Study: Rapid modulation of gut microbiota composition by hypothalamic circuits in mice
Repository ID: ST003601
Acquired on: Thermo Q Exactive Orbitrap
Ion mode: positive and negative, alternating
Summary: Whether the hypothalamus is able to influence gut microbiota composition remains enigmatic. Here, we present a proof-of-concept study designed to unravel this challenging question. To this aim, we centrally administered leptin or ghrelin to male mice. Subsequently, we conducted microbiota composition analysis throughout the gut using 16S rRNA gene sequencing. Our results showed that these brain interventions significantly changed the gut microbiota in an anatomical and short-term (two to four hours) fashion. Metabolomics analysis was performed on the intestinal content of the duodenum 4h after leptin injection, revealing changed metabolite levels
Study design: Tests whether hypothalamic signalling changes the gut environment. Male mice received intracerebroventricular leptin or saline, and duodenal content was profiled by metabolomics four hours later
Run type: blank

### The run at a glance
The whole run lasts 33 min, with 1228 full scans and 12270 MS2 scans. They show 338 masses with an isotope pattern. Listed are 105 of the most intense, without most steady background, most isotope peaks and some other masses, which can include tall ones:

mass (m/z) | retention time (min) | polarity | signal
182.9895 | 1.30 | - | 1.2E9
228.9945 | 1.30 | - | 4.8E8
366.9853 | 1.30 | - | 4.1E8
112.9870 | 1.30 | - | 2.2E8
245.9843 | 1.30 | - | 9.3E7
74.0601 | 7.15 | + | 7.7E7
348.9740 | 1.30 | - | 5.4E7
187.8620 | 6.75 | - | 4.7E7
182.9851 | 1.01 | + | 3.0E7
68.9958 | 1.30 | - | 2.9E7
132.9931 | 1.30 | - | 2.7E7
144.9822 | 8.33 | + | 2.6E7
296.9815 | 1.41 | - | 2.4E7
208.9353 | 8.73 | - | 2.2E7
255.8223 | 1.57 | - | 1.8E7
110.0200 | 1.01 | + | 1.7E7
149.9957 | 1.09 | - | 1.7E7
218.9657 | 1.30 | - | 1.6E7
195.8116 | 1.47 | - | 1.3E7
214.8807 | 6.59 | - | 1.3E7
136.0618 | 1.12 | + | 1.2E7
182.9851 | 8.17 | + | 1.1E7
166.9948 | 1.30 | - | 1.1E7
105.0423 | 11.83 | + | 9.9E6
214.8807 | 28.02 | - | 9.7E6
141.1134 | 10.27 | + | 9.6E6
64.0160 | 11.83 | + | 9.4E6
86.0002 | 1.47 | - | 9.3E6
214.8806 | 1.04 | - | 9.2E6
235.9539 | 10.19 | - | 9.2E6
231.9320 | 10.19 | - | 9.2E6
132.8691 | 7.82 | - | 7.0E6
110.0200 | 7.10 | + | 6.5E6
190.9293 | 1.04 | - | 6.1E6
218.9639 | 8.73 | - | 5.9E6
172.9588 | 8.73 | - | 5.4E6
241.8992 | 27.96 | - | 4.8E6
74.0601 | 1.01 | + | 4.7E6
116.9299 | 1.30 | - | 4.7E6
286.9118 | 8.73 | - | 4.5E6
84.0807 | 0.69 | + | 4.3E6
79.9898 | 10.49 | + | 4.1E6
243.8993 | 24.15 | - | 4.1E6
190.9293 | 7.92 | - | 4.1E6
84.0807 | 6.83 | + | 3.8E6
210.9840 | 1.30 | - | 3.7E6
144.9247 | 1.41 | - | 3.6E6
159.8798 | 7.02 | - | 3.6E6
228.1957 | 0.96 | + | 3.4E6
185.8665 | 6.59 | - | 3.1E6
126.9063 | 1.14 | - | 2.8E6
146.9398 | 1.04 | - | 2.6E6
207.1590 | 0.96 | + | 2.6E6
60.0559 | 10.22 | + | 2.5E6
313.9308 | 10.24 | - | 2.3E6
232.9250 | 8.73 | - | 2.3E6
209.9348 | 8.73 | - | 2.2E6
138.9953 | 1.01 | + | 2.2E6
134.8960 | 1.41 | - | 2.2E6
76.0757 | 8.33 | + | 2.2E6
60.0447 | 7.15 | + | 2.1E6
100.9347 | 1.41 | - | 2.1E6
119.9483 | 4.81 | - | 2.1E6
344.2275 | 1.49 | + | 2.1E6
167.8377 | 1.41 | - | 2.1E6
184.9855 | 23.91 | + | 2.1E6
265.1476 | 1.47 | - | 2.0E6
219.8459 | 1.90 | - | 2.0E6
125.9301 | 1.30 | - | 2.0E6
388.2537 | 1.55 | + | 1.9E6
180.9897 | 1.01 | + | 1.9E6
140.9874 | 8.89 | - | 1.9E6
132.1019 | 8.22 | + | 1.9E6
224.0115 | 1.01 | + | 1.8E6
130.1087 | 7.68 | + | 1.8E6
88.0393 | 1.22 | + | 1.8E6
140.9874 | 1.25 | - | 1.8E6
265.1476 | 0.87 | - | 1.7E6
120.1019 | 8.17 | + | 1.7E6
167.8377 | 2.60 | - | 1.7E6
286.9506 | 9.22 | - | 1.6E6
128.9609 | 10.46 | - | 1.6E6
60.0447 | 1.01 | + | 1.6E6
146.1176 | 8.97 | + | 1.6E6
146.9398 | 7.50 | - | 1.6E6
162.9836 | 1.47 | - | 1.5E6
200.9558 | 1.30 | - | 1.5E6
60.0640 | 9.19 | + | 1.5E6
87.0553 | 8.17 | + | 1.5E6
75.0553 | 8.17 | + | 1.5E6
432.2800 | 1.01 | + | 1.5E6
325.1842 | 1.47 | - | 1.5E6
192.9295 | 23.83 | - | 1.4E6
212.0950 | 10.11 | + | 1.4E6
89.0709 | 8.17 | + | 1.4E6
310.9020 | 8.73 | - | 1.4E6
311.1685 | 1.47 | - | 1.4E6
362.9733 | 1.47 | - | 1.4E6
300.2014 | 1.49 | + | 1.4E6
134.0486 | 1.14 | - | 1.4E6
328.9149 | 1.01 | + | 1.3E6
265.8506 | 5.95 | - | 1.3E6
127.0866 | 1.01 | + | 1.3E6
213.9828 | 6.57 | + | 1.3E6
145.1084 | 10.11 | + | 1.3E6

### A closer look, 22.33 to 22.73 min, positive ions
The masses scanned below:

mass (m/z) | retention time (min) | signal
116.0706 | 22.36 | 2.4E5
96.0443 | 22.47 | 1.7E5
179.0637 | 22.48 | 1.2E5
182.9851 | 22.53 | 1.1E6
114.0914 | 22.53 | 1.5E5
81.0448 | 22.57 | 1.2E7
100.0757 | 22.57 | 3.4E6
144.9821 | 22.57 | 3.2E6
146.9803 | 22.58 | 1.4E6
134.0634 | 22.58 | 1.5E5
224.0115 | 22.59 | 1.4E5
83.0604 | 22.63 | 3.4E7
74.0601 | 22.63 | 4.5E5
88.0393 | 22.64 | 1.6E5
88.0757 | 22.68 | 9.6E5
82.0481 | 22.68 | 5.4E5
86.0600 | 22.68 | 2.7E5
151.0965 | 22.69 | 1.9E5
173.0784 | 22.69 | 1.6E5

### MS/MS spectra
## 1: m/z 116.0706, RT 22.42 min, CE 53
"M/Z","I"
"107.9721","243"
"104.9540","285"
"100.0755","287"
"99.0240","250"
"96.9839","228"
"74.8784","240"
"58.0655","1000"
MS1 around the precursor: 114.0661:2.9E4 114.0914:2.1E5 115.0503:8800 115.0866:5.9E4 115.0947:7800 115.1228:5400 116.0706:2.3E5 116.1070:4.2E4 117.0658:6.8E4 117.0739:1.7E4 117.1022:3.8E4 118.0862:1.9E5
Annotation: Composition C5H10NO2+; not identified further.

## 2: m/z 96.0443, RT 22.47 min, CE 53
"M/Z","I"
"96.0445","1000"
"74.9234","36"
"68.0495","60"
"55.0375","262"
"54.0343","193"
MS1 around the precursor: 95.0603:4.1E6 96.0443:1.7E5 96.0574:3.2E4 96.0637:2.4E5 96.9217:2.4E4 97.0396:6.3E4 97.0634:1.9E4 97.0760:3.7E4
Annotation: Composition C5H6NO+; not identified further. The spectrum may be mixed.

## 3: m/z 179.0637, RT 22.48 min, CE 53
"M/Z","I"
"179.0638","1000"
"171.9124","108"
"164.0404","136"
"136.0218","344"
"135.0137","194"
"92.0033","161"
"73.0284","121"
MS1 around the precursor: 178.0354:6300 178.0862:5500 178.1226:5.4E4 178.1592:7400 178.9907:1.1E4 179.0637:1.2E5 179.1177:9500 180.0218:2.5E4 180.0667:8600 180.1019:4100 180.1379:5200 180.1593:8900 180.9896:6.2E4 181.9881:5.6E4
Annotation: Ion formula probably C9H11N2S+. This spectrum alone may not be enough to confirm it.
Possible structures (probability):
N,N-dimethyl-1,3-benzothiazol-2-amine, CN(C)c1nc2ccccc2s1 as [M+H]+ 13%
N,N-dimethyl-1,3-benzothiazol-1-ium-1-amine, CN(C)[s+]1cnc2ccccc21 as [M]+ 4%
not listed 83%
Assigned peaks:
m/z 179.0638 C9H11N2S+ (precursor)
m/z 164.0404 C8H8N2S+•
m/z 136.0218 C7H6NS+ loss of C2H5N
m/z 135.0137 C7H5NS+•

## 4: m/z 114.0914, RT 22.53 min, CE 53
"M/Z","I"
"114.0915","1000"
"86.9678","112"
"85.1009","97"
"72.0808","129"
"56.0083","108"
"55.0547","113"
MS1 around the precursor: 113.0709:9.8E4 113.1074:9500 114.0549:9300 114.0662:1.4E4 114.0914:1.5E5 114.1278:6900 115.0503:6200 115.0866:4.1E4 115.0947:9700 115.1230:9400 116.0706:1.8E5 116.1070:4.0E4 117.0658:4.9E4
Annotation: Composition C6H12NO+; not identified further.

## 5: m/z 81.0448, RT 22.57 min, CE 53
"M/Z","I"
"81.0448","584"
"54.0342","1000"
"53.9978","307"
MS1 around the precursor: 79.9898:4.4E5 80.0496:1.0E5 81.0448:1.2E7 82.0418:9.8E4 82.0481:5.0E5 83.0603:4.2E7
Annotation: Ion formula probably C4H5N2+.
Possible structures for C4H4N2 [M+H]+ (probability):
Pyrimidine, c1cncnc1 25%
Pyrazine, c1cnccn1 8%
Pyridazine, c1ccnnc1 4%
not listed 63%
Assigned peaks:
m/z 81.0448 C4H5N2+ (precursor)
m/z 54.0342 C3H4N+ loss of HCN

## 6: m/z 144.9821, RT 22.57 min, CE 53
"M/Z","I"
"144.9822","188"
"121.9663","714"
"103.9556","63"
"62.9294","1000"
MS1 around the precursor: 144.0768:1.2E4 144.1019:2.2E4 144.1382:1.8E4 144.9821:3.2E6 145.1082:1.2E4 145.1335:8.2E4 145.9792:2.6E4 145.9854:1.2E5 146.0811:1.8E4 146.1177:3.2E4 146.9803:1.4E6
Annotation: Reads as inorganic or metal-containing ion.

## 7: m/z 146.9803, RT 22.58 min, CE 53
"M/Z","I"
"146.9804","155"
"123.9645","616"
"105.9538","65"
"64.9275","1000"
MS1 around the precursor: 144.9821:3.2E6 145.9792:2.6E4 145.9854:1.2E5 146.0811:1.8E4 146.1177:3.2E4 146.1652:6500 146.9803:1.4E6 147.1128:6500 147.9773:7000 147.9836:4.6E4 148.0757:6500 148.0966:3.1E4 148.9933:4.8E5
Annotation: Reads as inorganic or metal-containing ion.

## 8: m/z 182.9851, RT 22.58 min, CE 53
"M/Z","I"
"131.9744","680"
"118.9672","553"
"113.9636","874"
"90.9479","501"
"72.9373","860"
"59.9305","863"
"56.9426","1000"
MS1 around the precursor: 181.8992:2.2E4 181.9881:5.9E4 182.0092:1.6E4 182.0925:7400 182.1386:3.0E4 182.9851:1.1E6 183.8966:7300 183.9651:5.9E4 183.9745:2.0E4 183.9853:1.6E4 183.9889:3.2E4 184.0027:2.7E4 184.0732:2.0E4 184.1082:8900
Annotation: Reads as inorganic or metal-containing ion.

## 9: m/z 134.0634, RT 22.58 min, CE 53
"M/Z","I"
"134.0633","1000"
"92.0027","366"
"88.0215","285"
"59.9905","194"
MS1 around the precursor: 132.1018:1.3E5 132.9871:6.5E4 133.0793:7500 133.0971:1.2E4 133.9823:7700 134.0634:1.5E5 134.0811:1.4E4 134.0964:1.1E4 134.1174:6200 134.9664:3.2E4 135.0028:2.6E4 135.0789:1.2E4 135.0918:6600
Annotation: C5H12NOS+; most likely C5H11NOS as [M+H]+. No structure assigned.
Assigned peaks:
m/z 134.0633 C5H12NOS+ (precursor)
m/z 88.0215 C3H6NS+ loss of C2H6O
m/z 59.9905 CH2NS+ loss of C4H10O

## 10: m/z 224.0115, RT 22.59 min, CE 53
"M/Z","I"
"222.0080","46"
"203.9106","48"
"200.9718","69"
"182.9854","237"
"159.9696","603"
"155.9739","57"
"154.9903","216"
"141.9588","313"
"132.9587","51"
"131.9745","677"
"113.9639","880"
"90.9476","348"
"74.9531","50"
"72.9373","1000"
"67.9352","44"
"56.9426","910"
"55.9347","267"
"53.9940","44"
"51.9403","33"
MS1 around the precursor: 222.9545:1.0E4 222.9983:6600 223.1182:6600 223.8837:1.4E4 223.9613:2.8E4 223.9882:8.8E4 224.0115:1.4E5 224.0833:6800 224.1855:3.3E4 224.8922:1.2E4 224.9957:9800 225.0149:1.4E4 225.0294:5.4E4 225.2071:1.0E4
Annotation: Reads as inorganic or metal-containing ion. The spectrum may be mixed.

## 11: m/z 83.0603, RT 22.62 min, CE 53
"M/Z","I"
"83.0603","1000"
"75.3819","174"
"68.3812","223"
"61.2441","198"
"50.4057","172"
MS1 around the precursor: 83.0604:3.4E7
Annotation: Ion formula probably C4H7N2+. This scan alone may not settle the call.

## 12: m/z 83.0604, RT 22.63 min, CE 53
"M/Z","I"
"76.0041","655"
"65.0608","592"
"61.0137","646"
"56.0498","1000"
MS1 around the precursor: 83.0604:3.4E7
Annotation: C4H7N2+; most likely C4H6N2 as [M+H]+. No structure assigned. Some main peaks are unassigned, so the spectrum may be mixed.

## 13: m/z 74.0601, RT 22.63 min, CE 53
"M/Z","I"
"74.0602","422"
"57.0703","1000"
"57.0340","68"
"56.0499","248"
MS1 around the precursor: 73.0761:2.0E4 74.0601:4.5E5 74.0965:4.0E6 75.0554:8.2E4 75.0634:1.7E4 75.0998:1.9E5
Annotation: C3H8NO+; most likely C3H7NO as [M+H]+. No structure assigned. The spectrum may be mixed.

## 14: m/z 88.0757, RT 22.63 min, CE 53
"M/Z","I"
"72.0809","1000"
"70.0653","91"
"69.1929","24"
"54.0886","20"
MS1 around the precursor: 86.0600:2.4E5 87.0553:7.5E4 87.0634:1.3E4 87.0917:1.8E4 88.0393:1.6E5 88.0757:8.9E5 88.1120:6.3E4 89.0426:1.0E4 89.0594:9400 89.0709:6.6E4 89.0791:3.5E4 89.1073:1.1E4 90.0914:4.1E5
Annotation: Composition C4H10NO+; not identified further.

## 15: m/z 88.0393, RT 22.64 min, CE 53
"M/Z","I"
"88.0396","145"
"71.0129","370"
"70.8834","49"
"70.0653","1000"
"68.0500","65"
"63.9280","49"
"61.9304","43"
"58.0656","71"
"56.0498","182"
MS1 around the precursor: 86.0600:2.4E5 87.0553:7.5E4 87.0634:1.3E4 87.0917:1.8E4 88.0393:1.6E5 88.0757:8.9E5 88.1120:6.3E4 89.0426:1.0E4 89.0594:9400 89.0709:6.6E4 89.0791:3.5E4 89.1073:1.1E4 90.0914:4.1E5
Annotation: Composition C3H6NO2+; not identified further. The spectrum may be mixed.

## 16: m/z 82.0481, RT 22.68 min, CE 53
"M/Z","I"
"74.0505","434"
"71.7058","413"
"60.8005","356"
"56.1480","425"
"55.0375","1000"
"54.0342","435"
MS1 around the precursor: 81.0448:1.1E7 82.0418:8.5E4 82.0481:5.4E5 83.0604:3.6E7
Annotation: Composition C4H5N2+; not identified further. The selected precursor is its M+1 isotope peak.

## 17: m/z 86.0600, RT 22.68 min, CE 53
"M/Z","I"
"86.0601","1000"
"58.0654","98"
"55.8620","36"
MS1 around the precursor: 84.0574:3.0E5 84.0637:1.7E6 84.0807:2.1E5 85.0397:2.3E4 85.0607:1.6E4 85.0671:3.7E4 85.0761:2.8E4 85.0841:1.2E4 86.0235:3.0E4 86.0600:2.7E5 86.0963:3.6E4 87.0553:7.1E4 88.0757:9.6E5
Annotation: Composition C4H8NO+; not identified further. This ion alone may not settle the call.
Assigned peaks:
m/z 86.0601 C4H8NO+ (precursor)
m/z 58.0654 C3H8N+ loss of CO

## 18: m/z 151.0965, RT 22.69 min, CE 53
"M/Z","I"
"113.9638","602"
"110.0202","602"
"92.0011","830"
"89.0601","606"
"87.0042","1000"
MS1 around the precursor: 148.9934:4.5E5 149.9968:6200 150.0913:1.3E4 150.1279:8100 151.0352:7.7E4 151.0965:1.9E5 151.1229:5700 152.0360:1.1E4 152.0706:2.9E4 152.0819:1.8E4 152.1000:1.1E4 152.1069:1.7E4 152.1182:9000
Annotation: Composition C6H15O4+; not identified further. Some main peaks are unassigned, so the spectrum may be mixed.

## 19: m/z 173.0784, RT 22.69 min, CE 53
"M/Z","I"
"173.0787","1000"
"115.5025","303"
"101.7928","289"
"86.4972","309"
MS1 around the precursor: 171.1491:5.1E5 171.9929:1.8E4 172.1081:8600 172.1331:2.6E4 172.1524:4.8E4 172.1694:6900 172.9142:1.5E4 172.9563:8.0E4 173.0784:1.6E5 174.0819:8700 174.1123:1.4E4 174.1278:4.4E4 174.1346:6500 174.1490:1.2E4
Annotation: Composition C6H14NaO4+; not identified further. This ion alone may not settle the call.

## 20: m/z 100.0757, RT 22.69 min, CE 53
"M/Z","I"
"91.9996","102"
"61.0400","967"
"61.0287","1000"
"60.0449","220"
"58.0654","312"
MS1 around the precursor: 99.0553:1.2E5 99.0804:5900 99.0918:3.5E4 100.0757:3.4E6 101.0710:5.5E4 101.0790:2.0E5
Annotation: Ion formula probably C5H10NO+. Some main peaks are unassigned, so the spectrum may be mixed.

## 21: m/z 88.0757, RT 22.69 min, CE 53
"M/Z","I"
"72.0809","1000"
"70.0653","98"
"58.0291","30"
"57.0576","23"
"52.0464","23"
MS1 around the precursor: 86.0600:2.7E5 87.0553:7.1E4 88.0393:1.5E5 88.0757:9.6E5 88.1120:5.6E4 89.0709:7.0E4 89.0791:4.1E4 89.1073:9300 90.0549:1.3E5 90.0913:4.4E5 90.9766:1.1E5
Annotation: Composition C4H10NO+; not identified further.

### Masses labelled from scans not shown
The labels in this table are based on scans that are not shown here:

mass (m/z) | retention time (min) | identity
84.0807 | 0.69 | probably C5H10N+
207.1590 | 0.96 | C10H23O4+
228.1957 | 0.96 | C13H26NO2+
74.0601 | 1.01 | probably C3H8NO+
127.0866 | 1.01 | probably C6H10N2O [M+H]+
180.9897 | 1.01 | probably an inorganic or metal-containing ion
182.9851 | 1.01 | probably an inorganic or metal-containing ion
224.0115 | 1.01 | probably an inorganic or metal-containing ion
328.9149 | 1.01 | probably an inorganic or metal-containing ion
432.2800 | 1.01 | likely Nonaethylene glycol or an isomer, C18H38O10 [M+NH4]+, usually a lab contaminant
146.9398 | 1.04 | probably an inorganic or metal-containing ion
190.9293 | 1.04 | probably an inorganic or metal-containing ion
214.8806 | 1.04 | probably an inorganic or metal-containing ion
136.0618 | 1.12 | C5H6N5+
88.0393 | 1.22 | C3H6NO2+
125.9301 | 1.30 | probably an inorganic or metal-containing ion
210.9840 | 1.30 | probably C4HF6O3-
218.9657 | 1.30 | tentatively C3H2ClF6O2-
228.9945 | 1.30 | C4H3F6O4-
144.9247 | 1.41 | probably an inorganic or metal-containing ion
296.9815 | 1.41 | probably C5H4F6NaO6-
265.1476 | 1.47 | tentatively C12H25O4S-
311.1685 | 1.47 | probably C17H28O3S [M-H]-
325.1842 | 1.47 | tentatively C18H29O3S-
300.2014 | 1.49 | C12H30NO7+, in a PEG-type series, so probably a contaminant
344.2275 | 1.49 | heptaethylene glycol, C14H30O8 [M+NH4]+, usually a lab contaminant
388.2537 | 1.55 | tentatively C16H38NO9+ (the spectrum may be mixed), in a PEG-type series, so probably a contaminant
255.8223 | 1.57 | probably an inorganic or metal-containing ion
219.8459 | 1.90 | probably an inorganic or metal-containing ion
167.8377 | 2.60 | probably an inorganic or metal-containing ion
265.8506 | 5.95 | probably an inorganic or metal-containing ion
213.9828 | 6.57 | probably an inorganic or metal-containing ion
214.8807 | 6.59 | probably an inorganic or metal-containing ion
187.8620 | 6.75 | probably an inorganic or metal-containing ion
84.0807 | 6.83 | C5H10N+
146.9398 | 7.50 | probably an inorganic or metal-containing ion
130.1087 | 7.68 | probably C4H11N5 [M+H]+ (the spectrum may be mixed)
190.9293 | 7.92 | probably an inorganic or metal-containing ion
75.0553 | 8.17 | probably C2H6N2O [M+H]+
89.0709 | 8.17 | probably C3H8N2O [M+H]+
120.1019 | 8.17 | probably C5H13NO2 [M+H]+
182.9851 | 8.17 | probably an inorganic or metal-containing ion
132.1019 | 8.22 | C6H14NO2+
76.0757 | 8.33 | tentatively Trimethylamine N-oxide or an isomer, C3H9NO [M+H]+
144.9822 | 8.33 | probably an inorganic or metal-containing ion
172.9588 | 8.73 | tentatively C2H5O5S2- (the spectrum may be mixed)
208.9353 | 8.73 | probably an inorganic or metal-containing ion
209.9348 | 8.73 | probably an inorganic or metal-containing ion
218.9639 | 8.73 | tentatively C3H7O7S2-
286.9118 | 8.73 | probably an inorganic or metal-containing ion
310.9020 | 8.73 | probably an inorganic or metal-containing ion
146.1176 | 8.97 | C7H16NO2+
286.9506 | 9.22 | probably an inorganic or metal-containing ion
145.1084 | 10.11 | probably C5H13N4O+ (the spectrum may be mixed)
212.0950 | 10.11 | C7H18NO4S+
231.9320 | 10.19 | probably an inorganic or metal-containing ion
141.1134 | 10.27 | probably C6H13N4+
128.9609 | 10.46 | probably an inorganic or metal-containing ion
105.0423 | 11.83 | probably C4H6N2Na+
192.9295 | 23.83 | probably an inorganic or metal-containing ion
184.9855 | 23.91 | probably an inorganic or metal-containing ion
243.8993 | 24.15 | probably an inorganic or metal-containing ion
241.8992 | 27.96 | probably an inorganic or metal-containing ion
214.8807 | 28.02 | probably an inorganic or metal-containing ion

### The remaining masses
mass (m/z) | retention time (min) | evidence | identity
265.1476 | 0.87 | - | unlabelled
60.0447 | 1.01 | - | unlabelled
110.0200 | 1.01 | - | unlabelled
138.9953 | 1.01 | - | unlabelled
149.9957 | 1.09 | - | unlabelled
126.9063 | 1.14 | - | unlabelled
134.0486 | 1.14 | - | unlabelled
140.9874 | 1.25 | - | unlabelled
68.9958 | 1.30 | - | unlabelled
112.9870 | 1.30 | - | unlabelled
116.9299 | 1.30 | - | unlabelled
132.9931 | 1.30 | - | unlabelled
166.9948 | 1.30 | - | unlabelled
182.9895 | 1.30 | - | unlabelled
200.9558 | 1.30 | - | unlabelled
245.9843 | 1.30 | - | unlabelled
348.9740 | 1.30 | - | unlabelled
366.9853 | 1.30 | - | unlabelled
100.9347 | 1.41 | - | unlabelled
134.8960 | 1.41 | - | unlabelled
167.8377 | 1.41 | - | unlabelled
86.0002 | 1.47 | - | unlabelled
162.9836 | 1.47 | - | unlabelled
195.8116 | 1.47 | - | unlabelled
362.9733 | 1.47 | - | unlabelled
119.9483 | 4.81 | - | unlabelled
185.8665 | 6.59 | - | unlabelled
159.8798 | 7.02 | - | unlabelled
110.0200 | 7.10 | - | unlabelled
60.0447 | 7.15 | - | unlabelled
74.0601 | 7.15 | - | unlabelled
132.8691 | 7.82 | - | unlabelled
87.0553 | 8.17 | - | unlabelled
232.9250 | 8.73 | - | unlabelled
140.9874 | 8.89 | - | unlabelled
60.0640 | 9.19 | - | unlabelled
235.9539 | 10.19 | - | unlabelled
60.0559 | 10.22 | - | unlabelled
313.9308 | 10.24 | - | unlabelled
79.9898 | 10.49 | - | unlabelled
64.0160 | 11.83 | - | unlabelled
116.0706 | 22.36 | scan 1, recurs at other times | probably C5H10NO2+ (perhaps background, or a peak's tail)
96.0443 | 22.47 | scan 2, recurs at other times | probably C5H6NO+ (the spectrum may be mixed) (perhaps background, or a peak's tail)
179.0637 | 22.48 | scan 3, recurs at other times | tentatively C9H11N2S+ (perhaps background, or a peak's tail)
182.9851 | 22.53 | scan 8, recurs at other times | probably an inorganic or metal-containing ion (perhaps background, or a peak's tail)
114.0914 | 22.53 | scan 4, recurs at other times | probably C6H12NO+ (perhaps background, or a peak's tail)
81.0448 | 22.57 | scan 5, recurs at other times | tentatively C4H5N2+ (perhaps background, or a peak's tail)
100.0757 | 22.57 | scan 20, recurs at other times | tentatively C5H10NO+ (the spectrum may be mixed) (perhaps background, or a peak's tail)
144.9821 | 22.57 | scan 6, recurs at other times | probably an inorganic or metal-containing ion (perhaps background, or a peak's tail)
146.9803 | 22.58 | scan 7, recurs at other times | probably an inorganic or metal-containing ion (perhaps background, or a peak's tail)
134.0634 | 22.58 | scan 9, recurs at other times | probably C5H11NOS [M+H]+ (perhaps background, or a peak's tail)
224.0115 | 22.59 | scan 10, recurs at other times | probably an inorganic or metal-containing ion (perhaps background, or a peak's tail)
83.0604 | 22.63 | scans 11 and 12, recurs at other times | probably C4H6N2 [M+H]+ (the spectrum may be mixed) (perhaps background, or a peak's tail)
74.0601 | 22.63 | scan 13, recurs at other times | probably C3H7NO [M+H]+ (the spectrum may be mixed) (perhaps background, or a peak's tail)
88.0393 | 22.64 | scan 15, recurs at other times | probably C3H6NO2+ (the spectrum may be mixed) (perhaps background, or a peak's tail)
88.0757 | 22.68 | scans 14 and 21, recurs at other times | probably C4H10NO+ (perhaps background, or a peak's tail)
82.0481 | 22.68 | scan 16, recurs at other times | perhaps an isotope peak of C4H5N2+ (perhaps background, or a peak's tail)
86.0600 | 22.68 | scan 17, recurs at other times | probably C4H8NO+ (perhaps background, or a peak's tail)
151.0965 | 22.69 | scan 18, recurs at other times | probably C6H15O4+ (the spectrum may be mixed) (perhaps background, or a peak's tail)
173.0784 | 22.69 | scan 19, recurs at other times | probably C6H14NaO4+ (perhaps background, or a peak's tail)